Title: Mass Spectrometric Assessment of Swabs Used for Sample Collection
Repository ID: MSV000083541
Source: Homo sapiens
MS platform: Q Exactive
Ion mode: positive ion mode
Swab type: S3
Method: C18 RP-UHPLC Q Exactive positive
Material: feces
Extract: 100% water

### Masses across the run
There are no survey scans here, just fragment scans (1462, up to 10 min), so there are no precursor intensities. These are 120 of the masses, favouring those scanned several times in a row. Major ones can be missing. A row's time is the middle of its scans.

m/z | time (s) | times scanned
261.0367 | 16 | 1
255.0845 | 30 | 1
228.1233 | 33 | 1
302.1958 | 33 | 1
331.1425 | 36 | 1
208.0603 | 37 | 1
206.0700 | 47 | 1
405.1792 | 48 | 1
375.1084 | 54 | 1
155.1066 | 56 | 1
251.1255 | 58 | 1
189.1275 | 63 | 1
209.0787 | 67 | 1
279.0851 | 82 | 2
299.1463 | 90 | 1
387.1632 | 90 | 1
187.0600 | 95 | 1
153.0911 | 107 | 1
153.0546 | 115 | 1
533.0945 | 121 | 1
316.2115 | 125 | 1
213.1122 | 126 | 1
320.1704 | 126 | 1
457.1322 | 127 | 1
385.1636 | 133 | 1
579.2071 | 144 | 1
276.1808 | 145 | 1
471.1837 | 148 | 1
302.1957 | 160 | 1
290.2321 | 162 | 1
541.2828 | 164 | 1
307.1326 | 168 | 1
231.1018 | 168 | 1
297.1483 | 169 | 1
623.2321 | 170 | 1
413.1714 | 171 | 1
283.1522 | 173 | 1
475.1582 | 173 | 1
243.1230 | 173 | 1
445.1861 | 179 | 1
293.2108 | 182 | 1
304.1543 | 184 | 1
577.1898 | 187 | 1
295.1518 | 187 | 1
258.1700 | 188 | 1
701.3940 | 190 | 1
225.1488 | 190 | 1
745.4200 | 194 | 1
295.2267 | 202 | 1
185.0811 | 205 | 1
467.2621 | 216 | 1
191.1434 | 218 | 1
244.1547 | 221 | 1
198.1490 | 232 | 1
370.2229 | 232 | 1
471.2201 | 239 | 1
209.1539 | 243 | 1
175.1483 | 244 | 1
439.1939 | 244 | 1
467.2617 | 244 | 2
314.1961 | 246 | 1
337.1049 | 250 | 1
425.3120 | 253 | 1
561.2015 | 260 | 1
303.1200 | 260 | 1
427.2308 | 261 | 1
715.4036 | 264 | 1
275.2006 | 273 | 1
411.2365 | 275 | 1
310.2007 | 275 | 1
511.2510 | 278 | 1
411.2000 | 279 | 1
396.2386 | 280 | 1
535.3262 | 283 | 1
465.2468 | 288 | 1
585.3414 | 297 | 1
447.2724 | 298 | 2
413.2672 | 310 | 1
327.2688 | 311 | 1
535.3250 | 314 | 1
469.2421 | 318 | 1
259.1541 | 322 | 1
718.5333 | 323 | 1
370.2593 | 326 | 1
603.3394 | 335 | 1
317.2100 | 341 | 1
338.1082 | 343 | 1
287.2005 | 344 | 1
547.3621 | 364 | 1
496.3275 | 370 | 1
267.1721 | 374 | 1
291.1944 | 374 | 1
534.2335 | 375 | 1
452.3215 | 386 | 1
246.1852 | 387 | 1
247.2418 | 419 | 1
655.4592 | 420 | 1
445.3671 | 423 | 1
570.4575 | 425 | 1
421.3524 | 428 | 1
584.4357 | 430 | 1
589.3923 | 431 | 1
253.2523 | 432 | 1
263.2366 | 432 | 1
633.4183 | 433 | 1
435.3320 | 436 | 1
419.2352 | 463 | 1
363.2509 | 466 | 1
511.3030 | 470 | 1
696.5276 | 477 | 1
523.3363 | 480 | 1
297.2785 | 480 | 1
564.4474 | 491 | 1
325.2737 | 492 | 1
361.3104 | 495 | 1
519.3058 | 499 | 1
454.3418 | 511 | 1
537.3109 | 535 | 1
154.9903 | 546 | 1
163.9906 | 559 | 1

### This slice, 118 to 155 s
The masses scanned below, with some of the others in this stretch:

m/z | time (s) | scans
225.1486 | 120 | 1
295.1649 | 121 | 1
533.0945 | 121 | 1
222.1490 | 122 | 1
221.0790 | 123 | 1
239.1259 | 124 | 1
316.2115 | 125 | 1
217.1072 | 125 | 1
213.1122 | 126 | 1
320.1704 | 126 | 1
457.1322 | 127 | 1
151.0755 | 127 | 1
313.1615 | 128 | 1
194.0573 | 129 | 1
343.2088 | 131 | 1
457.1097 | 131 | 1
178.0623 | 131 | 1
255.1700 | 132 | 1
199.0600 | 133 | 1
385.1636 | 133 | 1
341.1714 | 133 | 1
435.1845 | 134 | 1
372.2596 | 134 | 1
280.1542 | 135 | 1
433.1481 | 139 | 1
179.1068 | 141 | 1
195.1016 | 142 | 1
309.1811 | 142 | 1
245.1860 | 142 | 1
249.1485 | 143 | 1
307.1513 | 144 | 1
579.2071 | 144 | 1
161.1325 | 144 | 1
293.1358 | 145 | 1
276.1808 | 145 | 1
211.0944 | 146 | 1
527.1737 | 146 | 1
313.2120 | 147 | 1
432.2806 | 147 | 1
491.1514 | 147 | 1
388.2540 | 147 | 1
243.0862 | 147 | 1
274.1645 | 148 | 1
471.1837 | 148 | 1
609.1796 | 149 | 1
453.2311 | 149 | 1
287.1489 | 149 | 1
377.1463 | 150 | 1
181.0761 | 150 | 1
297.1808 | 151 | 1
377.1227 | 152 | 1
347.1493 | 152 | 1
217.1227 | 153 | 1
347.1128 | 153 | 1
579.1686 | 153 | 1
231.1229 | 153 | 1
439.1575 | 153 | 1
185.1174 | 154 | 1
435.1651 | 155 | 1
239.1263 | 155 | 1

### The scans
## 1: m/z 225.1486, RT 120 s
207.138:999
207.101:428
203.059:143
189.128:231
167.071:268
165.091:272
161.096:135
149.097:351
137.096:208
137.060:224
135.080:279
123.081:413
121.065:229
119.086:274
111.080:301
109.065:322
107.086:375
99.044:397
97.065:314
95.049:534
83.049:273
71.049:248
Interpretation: Neutral losses: H2O to 207.138, 2 H2O to 189.128. Low-mass fragments fit 149.097 C10H13O+, 123.081 C8H11O+, 121.065 C8H9O+, 119.086 C9H11+, 111.080 C7H11O+, 109.065 C7H9O+, 107.086 C8H11+, 99.044 C5H7O2+, 97.065 C6H9O+, 83.049 C5H7O+, 71.049 C4H7O+.

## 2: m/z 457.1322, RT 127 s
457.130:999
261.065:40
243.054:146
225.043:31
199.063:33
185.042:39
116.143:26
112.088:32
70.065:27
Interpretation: Low-mass fragments fit 116.143 C7H18N+, 70.065 C4H8N+. Often a marker: 70.065 (proline immonium); isomers are possible.

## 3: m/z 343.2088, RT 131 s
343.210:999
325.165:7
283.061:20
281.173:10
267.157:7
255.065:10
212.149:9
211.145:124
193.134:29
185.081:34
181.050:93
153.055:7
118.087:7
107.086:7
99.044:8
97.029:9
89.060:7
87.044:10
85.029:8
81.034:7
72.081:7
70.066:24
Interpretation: Low-mass fragments fit 118.087 C5H12NO2+, 107.086 C8H11+, 99.044 C5H7O2+, 97.029 C5H5O2+, 89.060 C4H9O2+, 87.044 C4H7O2+, 85.029 C4H5O2+, 81.034 C5H5O+, 72.081 C4H10N+, 70.066 C4H8N+. Often a marker: 70.066 (proline immonium); isomers are possible.

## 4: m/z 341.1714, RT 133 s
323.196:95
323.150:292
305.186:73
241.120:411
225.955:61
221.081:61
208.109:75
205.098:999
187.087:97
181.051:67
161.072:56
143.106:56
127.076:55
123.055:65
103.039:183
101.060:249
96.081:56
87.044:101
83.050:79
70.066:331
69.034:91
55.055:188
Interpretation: Low-mass fragments fit 127.076 C7H11O2+, 123.055 C6H7N2O+, 103.039 C4H7O3+, 101.060 C5H9O2+, 96.081 C6H10N+, 87.044 C4H7O2+, 83.050 C5H7O+, 70.066 C4H8N+, 69.034 C4H5O+, 55.055 C4H7+. Often a marker: 70.066 (proline immonium); isomers are possible. Candidate ion formulas, none certain: C16H25N2O6+, score 0.11.

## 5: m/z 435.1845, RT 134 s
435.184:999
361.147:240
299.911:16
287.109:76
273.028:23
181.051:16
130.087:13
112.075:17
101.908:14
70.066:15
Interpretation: Ion formula probably C17H32NaO11+. This ion alone may not settle the call.
Peak assignments:
361.147 C14H26NaO9+ loss of C3H6O2
435.184 precursor

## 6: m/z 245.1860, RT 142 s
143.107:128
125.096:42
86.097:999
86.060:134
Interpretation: [M+H]+ of C12H24N2O3; a weak lead is Leucylleucine, CC(C)CC(N)C(=O)NC(CC(C)C)C(=O)O or something close to it. Class: Carboxylic acids and derivatives.
Possible structures for C12H24N2O3 [M+H]+ (probability):
Leucylleucine, CC(C)CC(N)C(=O)NC(CC(C)C)C(=O)O 0.10
Isoleucylisoleucine, CCC(C)C(N)C(=O)NC(C(=O)O)C(C)CC 0.05
H-Leu-Ile-OH, CCC(C)C(NC(=O)C(N)CC(C)C)C(=O)O 0.04
none of these 0.81
Peak assignments:
86.060 C4H8NO+ loss of C8H17NO2
86.097 C5H12N+ loss of C7H13NO3
125.096 C8H13O+ loss of C4H12N2O2
143.107 C8H15O2+ loss of C4H10N2O

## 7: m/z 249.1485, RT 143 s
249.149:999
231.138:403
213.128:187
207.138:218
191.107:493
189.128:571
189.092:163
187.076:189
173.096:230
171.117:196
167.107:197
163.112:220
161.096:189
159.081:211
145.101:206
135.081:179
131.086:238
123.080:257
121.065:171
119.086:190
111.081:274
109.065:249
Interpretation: Composition C15H21O3+; not identified further.
Peak assignments:
109.065 C7H9O+ loss of C8H12O2
111.081 C7H11O+ loss of C8H10O2
119.086 C9H11+ loss of C6H10O3
121.065 C8H9O+ loss of C7H12O2
123.080 C8H11O+ loss of C7H10O2
131.086 C10H11+ loss of C5H10O3
135.081 C9H11O+ loss of C6H10O2
145.101 C11H13+ loss of C4H8O3
159.081 C11H11O+ loss of C4H10O2
161.096 C11H13O+ loss of C4H8O2
163.112 C11H15O+ loss of C4H6O2
167.107 C10H15O2+ loss of C5H6O
171.117 C13H15+ loss of C2H6O3
173.096 C12H13O+ loss of C3H8O2
187.076 C12H11O2+
189.092 C12H13O2+ loss of C3H8O
189.128 C13H17O+ loss of C2H4O2
191.107 C12H15O2+ loss of C3H6O
207.138 C13H19O2+ loss of C2H2O
213.128 C15H17O+ loss of 2 H2O
231.138 C15H19O2+ loss of H2O
249.149 precursor

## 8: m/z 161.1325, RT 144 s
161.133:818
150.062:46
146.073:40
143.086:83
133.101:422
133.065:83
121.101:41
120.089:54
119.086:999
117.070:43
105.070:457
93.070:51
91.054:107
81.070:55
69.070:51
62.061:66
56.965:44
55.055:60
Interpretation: Composition C12H17+; not identified further.
Peak assignments:
55.055 C4H7+ loss of C8H10
69.070 C5H9+ loss of C7H8
81.070 C6H9+ loss of C6H8
91.054 C7H7+ loss of C5H10
93.070 C7H9+ loss of C5H8
105.070 C8H9+ loss of C4H8
117.070 C9H9+ loss of C3H8
119.086 C9H11+ loss of C3H6
121.101 C9H13+ loss of C3H4
133.101 C10H13+ loss of C2H4
161.133 precursor

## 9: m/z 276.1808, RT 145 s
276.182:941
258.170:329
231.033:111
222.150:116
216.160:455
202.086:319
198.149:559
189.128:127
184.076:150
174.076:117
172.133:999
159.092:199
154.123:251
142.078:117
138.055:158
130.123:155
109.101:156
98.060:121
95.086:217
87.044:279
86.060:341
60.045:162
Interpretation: Ion C13H26NO5+, likely [M+H]+ of C13H25NO5; structure open.
Peak assignments:
60.045 C2H6NO+
86.060 C4H8NO+ loss of C9H18O4
87.044 C4H7O2+ loss of C9H19NO3
95.086 C7H11+ loss of C6H15NO5
98.060 C5H8NO+ loss of C8H18O4
109.101 C8H13+ loss of C5H13NO5
130.123 C7H16NO+ loss of C6H10O4
138.055 C7H8NO2+
142.078 C11H10+•
154.123 C9H16NO+ loss of C4H10O4
172.133 C9H18NO2+ loss of C4H8O3
174.076 C7H12NO4+ loss of C6H14O
198.149 C11H20NO2+ loss of C2H6O3
216.160 C11H22NO3+ loss of C2H4O2
222.150 C13H20NO2+ loss of 3 H2O
258.170 C13H24NO4+ loss of H2O
276.182 precursor

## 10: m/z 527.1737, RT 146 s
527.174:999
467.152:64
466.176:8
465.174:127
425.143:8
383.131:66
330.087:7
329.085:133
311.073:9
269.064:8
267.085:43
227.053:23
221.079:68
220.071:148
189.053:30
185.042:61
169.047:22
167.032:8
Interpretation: Ion C22H32NaO13+, likely [M+Na]+ of C22H32O13; structure open. Class: Saccharolipids.
Possible structures for C22H32O13 [M+Na]+ (probability):
COc1cc(CCO)cc(OC)c1OC1OC(COC(=O)CC(C)(O)CC(=O)O)C(O)C(O)C1O (in silico) 0.10
COc1cc(CC(O)CO)ccc1OC1OC(COC(=O)CC(C)(O)CC(=O)O)C(O)C(O)C1O (in silico) 0.04
none of these 0.86
Peak assignments:
167.032 C6H8NaO4+
169.047 C6H10NaO4+
185.042 C6H10NaO5+
189.053 C9H10NaO3+
220.071 C10H13NaO4+•
221.079 C10H14NaO4+
227.053 C8H12NaO6+
267.085 C11H16NaO6+
269.064 C10H14NaO7+
311.073 C12H16NaO8+
329.085 C12H18NaO9+ loss of C10H14O4
383.131 C16H24NaO9+ loss of C6H8O4
425.143 C18H26NaO10+ loss of C4H6O3
465.174 C21H30NaO10+ loss of CH2O3
467.152 C20H28NaO11+ loss of C2H4O2
527.174 precursor

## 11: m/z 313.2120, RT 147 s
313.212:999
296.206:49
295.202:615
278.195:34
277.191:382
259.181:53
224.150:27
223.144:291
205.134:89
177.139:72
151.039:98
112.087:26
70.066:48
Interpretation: Ion formula probably C16H29N2O4+. This ion alone may not settle the call.
Peak assignments:
70.066 C4H8N+
151.039 C8H7O3+
177.139 C11H17N2+ loss of C5H12O4
223.144 C12H19N2O2+ loss of C4H10O2
259.181 C16H23N2O+ loss of 3 H2O
277.191 C16H25N2O2+ loss of 2 H2O
295.202 C16H27N2O3+ loss of H2O
313.212 precursor

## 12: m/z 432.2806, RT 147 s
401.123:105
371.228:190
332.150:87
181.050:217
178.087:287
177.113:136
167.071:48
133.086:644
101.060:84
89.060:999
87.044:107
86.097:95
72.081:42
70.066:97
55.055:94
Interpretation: Composition C18H42NO10+; not identified further. Class: Organooxygen compounds.
Peak assignments:
55.055 C4H7+
87.044 C4H7O2+
89.060 C4H9O2+
101.060 C5H9O2+
133.086 C6H13O3+
167.071 C9H11O3+
177.113 C8H17O4+
178.087 C10H12NO2+
181.050 C9H9O4+
371.228 C16H35O9+ loss of C2H7NO

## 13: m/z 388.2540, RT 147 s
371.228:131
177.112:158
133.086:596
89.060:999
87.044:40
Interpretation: C16H34O9, seen as [M+NH4]+; assigned to Octaethylene glycol, OCCOCCOCCOCCOCCOCCOCCOCCO. Class: Organooxygen compounds.
Possible structures for C16H34O9 [M+NH4]+ (probability):
Octaethylene glycol, OCCOCCOCCOCCOCCOCCOCCOCCO 0.90
none of these 0.10
Peak assignments:
87.044 C4H7O2+
89.060 C4H9O2+
133.086 C6H13O3+
177.112 C8H17O4+
371.228 C16H35O9+ loss of NH3

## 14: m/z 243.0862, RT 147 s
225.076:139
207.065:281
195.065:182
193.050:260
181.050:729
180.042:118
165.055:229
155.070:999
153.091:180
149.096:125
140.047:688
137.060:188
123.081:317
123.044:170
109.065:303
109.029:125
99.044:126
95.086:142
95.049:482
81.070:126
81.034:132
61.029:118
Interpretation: Composition C11H15O6+; not identified further.
Peak assignments:
61.029 C2H5O2+ loss of C9H10O4
81.034 C5H5O+ loss of C6H10O5
81.070 C6H9+ loss of C5H6O6
95.049 C6H7O+ loss of C5H8O5
95.086 C7H11+ loss of C4H4O6
99.044 C5H7O2+ loss of C6H8O4
109.029 C6H5O2+ loss of C5H10O4
109.065 C7H9O+ loss of C4H6O5
123.044 C7H7O2+ loss of C4H8O4
123.081 C8H11O+ loss of C3H4O5
137.060 C8H9O2+ loss of C3H6O4
140.047 C7H8O3+•
153.091 C9H13O2+ loss of C2H2O4
155.070 C8H11O3+ loss of C3H4O3
165.055 C9H9O3+ loss of C2H6O3
180.042 C9H8O4+•
181.050 C9H9O4+ loss of C2H6O2
193.050 C10H9O4+
195.065 C10H11O4+ loss of CH4O2
207.065 C11H11O4+ loss of 2 H2O
225.076 C11H13O5+ loss of H2O

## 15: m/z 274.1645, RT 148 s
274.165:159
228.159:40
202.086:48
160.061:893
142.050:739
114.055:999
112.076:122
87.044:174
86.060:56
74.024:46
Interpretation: Ion C13H24NO5+, likely [M+H]+ of C13H23NO5; structure open. Class: Carboxylic acids and derivatives.
Possible structures for C13H23NO5 [M+H]+ (probability):
CCCCCC(=O)CC(NCCCC(=O)O)C(=O)O (in silico) 0.21
none of these 0.79
Peak assignments:
74.024 C2H4NO2+
86.060 C4H8NO+ loss of C9H16O4
87.044 C4H7O2+ loss of C9H17NO3
112.076 C6H10NO+ loss of C7H14O4
114.055 C5H8NO2+ loss of C8H16O3
142.050 C6H8NO3+ loss of C7H16O2
160.061 C6H10NO4+ loss of C7H14O
228.159 C12H22NO3+ loss of CH2O2
274.165 precursor

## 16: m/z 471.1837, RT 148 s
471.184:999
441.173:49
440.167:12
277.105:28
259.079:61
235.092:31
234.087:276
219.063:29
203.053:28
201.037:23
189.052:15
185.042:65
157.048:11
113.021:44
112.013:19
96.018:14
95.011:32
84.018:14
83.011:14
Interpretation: Ion C20H32NaO11+, likely [M+Na]+ of C20H32O11; structure open. Class: Benzene and substituted derivatives.
Possible structures for C20H32O11 [M+Na]+ (probability):
COc1cc(CCCO)cc(OC)c1OC(CO)COC1OC(CO)C(O)C(O)C1O (in silico) 0.19
COc1cc(OC(CO)COC2OC(CO)C(O)C(O)C2O)c(OC)cc1CCCO 0.13
none of these 0.68
Peak assignments:
83.011 C2H4NaO2+
95.011 C3H4NaO2+
113.021 C3H6NaO3+
157.048 C5H10NaO4+
185.042 C6H10NaO5+
189.052 C9H10NaO3+
201.037 C6H10NaO6+
203.053 C6H12NaO6+
219.063 C10H12NaO4+
234.087 C11H15NaO4+•
259.079 C9H16NaO7+
277.105 C13H18NaO5+ loss of C7H14O6
441.173 C19H30NaO10+ loss of CH2O
471.184 precursor

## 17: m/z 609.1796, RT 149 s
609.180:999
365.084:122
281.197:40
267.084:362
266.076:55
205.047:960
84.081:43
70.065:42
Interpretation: Ion C26H34NaO15+, likely [M+Na]+ of C26H34O15; structure open. Class: Tannins.
Possible structures for C26H34O15 [M+Na]+ (probability):
COc1cc(C(=O)OCC2OC(OC(CO)C(O)c3cc(OC)c(O)c(OC)c3)C(O)C(O)C2O)cc(OC)c1O 0.22
COc1cc(C(=O)OCC2OC(Oc3c(OC)cc(C(O)C(O)CO)cc3OC)C(O)C(O)C2O)cc(OC)c1O (in silico) 0.15
none of these 0.63
Peak assignments:
205.047 C9H10NaO4+
267.084 C11H16NaO6+
365.084 C15H18NaO9+
609.180 precursor

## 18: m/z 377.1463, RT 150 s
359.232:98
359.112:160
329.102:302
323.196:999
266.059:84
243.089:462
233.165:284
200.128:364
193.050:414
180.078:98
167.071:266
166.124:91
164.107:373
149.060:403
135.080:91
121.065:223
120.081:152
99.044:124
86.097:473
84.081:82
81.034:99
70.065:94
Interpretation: Ion formula probably C17H21N4O6+. Class: Pteridines and derivatives.
Peak assignments:
70.065 C4H8N+
81.034 C5H5O+
84.081 C5H10N+
86.097 C5H12N+
99.044 C5H7O2+
120.081 C8H10N+
121.065 C8H9O+
135.080 C9H11O+
149.060 C9H9O2+
164.107 C10H14NO+
166.124 C10H16NO+
167.071 C9H11O3+
180.078 C8H10N3O2+ loss of C9H11NO4
193.050 C10H9O4+ loss of C7H12N4O2
233.165 C14H21N2O+ loss of C3N2O5
243.089 C14H13NO3+•
329.102 C16H15N3O5+•
359.112 C17H17N3O6+•

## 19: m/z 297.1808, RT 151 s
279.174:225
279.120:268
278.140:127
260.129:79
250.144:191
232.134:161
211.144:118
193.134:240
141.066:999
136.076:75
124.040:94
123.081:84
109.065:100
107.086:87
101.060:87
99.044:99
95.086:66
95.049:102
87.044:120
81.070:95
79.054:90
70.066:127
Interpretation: Ion formula probably C15H25N2O4+.
Peak assignments:
70.066 C4H8N+
79.054 C6H7+
81.070 C6H9+
87.044 C4H7O2+
95.049 C6H7O+
95.086 C7H11+
99.044 C5H7O2+ loss of C10H18N2O2
101.060 C5H9O2+ loss of C10H16N2O2
107.086 C8H11+ loss of C7H14N2O4
109.065 C7H9O+ loss of C8H16N2O3
123.081 C8H11O+ loss of C7H14N2O3
124.040 C6H6NO2+ loss of C9H19NO2
136.076 C8H10NO+ loss of C7H15NO3
141.066 C6H9N2O2+ loss of C9H16O2
193.134 C11H17N2O+ loss of C4H8O3
211.144 C11H19N2O2+ loss of C4H6O2
232.134 C14H18NO2+
250.144 C14H20NO3+ loss of CH5NO

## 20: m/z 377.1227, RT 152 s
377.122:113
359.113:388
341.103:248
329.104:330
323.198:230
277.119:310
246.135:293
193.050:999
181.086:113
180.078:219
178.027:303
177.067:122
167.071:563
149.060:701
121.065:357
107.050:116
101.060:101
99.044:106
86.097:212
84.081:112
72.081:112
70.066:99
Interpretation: Neutral losses: H2O to 359.113. Low-mass fragments fit 121.065 C8H9O+, 107.050 C7H7O+, 101.060 C5H9O2+, 99.044 C5H7O2+, 86.097 C5H12N+, 84.081 C5H10N+, 72.081 C4H10N+, 70.066 C4H8N+. Often a marker: 86.097 (leucine or isoleucine immonium); isomers are possible.

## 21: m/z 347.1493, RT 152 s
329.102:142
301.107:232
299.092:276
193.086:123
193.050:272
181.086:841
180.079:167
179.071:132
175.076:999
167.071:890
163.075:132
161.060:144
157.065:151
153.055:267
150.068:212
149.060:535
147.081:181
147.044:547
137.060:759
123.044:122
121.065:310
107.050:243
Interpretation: Composition C19H23O6+; not identified further.
Peak assignments:
107.050 C7H7O+
121.065 C8H9O+
123.044 C7H7O2+
137.060 C8H9O2+
147.044 C9H7O2+
147.081 C10H11O+
149.060 C9H9O2+ loss of C10H14O4
150.068 C9H10O2+•
153.055 C8H9O3+ loss of C11H14O3
157.065 C11H9O+ loss of C8H14O5
161.060 C10H9O2+ loss of C9H14O4
163.075 C10H11O2+ loss of C9H12O4
167.071 C9H11O3+ loss of C10H12O3
175.076 C11H11O2+ loss of C8H12O4
179.071 C10H11O3+ loss of C9H12O3
180.079 C10H12O3+•
181.086 C10H13O3+ loss of C9H10O3
193.050 C10H9O4+ loss of C9H14O2
193.086 C11H13O3+ loss of C8H10O3
299.092 C17H15O5+
301.107 C17H17O5+ loss of C2H6O

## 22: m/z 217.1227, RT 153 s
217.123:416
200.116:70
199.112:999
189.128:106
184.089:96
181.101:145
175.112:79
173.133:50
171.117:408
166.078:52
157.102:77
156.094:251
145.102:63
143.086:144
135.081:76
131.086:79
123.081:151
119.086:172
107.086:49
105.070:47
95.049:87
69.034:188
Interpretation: Composition C14H17O2+; not identified further.
Peak assignments:
69.034 C4H5O+ loss of C10H12O
95.049 C6H7O+ loss of C8H10O
105.070 C8H9+ loss of C6H8O2
107.086 C8H11+ loss of C6H6O2
119.086 C9H11+ loss of C5H6O2
123.081 C8H11O+ loss of C6H6O
131.086 C10H11+ loss of C4H6O2
135.081 C9H11O+ loss of C5H6O
143.086 C11H11+ loss of C3H6O2
145.102 C11H13+ loss of C3H4O2
156.094 C12H12+•
157.102 C12H13+ loss of C2H4O2
171.117 C13H15+ loss of CH2O2
173.133 C13H17+ loss of CO2
175.112 C12H15O+ loss of C2H2O
181.101 C14H13+ loss of 2 H2O
189.128 C13H17O+ loss of CO
199.112 C14H15O+ loss of H2O
217.123 precursor

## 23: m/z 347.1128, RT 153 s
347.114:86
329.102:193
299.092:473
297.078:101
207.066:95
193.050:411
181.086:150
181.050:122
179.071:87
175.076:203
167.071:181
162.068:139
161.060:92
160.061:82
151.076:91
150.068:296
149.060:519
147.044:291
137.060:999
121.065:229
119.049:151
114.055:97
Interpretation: Composition C18H19O7+; not identified further.
Possible structures for C18H20O8 [M+H-H2O]+ (probability):
guaiacylglycerol-beta-vanillic acid ether, COc1cc(C(O)C(CO)Oc2ccc(C(=O)O)cc2OC)ccc1O 0.10
none of these 0.90
Peak assignments:
119.049 C8H7O+
121.065 C8H9O+
137.060 C8H9O2+
147.044 C9H7O2+
149.060 C9H9O2+ loss of C9H10O5
150.068 C9H10O2+•
151.076 C9H11O2+ loss of C9H8O5
161.060 C10H9O2+ loss of C8H10O5
162.068 C10H10O2+•
167.071 C9H11O3+ loss of C9H8O4
175.076 C11H11O2+ loss of C7H8O5
179.071 C10H11O3+ loss of C8H8O4
181.050 C9H9O4+ loss of C9H10O3
181.086 C10H13O3+ loss of C8H6O4
193.050 C10H9O4+ loss of C8H10O3
207.066 C11H11O4+ loss of C7H8O3
299.092 C17H15O5+ loss of CH4O2
329.102 C18H17O6+ loss of H2O
347.114 precursor

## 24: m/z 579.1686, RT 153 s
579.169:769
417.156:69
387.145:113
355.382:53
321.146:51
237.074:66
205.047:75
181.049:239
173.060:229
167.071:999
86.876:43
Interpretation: Ion C25H32NaO14+, likely [M+Na]+ of C25H32O14; structure open.
Peak assignments:
167.071 C9H11O3+
173.060 C11H9O2+
181.049 C9H9O4+
205.047 C9H10NaO4+
237.074 C10H14NaO5+
321.146 C19H22NaO3+
387.145 C21H23O7+ loss of C4H9NaO7
417.156 C22H25O8+ loss of C3H7NaO6
579.169 precursor

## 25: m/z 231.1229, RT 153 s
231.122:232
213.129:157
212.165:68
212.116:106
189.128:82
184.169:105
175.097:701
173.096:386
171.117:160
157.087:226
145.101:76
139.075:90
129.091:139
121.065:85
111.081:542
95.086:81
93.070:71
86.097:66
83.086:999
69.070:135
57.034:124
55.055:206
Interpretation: Composition C11H19O5+; not identified further.
Possible structures for C11H18O5 [M+H]+ (probability):
8-(oxiran-2-ylmethoxy)-8-oxooctanoic acid, O=C(O)CCCCCCC(=O)OCC1CO1 0.22
none of these 0.78
Peak assignments:
55.055 C4H7+ loss of C7H12O5
57.034 C3H5O+ loss of C8H14O4
69.070 C5H9+ loss of C6H10O5
83.086 C6H11+ loss of C5H8O5
93.070 C7H9+ loss of C4H10O5
95.086 C7H11+ loss of C4H8O5
111.081 C7H11O+ loss of C4H8O4
121.065 C8H9O+
129.091 C7H13O2+ loss of C4H6O3
139.075 C8H11O2+ loss of C3H8O3
157.087 C8H13O3+ loss of C3H6O2
175.097 C8H15O4+ loss of C3H4O
231.122 precursor

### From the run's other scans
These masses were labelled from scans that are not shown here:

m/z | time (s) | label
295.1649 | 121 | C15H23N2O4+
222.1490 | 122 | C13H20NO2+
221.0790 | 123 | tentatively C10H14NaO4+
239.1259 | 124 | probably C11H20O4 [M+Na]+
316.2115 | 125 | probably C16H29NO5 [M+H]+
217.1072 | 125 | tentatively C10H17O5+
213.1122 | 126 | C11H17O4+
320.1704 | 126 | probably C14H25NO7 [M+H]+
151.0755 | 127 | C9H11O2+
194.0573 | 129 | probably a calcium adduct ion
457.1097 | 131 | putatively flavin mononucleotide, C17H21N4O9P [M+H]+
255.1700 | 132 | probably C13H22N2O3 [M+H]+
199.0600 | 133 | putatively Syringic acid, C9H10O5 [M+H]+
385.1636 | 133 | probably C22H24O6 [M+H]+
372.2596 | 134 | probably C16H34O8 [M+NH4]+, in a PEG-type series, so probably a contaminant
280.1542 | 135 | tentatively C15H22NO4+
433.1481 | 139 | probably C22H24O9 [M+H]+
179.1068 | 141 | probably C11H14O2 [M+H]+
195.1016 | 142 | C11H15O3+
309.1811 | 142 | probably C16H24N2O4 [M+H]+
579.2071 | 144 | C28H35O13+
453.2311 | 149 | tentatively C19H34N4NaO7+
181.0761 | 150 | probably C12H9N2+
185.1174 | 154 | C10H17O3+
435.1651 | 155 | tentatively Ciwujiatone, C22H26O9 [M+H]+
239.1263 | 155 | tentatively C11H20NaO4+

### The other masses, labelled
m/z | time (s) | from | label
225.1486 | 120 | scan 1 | unassigned
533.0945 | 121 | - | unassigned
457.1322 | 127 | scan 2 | unassigned
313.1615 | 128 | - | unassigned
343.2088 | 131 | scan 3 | unassigned
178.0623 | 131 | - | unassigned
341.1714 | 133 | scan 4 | unassigned
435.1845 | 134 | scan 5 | tentatively C17H32NaO11+
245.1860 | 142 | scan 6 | tentatively Leucylleucine or an isomer, C12H24N2O3 [M+H]+
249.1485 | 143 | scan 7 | C15H21O3+
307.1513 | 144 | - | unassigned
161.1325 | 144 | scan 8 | C12H17+
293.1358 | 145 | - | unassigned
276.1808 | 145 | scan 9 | probably C13H25NO5 [M+H]+
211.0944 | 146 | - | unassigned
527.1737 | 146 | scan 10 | probably C22H32O13 [M+Na]+
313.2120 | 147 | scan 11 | tentatively C16H29N2O4+
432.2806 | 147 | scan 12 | C18H42NO10+
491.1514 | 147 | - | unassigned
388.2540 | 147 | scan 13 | Octaethylene glycol, C16H34O9 [M+NH4]+, usually a lab contaminant
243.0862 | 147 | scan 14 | C11H15O6+
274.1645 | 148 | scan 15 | probably C13H23NO5 [M+H]+
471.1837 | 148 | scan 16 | probably C20H32O11 [M+Na]+
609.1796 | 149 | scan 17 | probably C26H34O15 [M+Na]+
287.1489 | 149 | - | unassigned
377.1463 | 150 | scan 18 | tentatively C17H21N4O6+
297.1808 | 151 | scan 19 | tentatively C15H25N2O4+
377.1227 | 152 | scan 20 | unassigned
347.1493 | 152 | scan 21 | C19H23O6+
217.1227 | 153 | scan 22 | C14H17O2+
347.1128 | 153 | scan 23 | C18H19O7+
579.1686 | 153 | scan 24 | probably C25H32O14 [M+Na]+
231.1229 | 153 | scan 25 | C11H19O5+
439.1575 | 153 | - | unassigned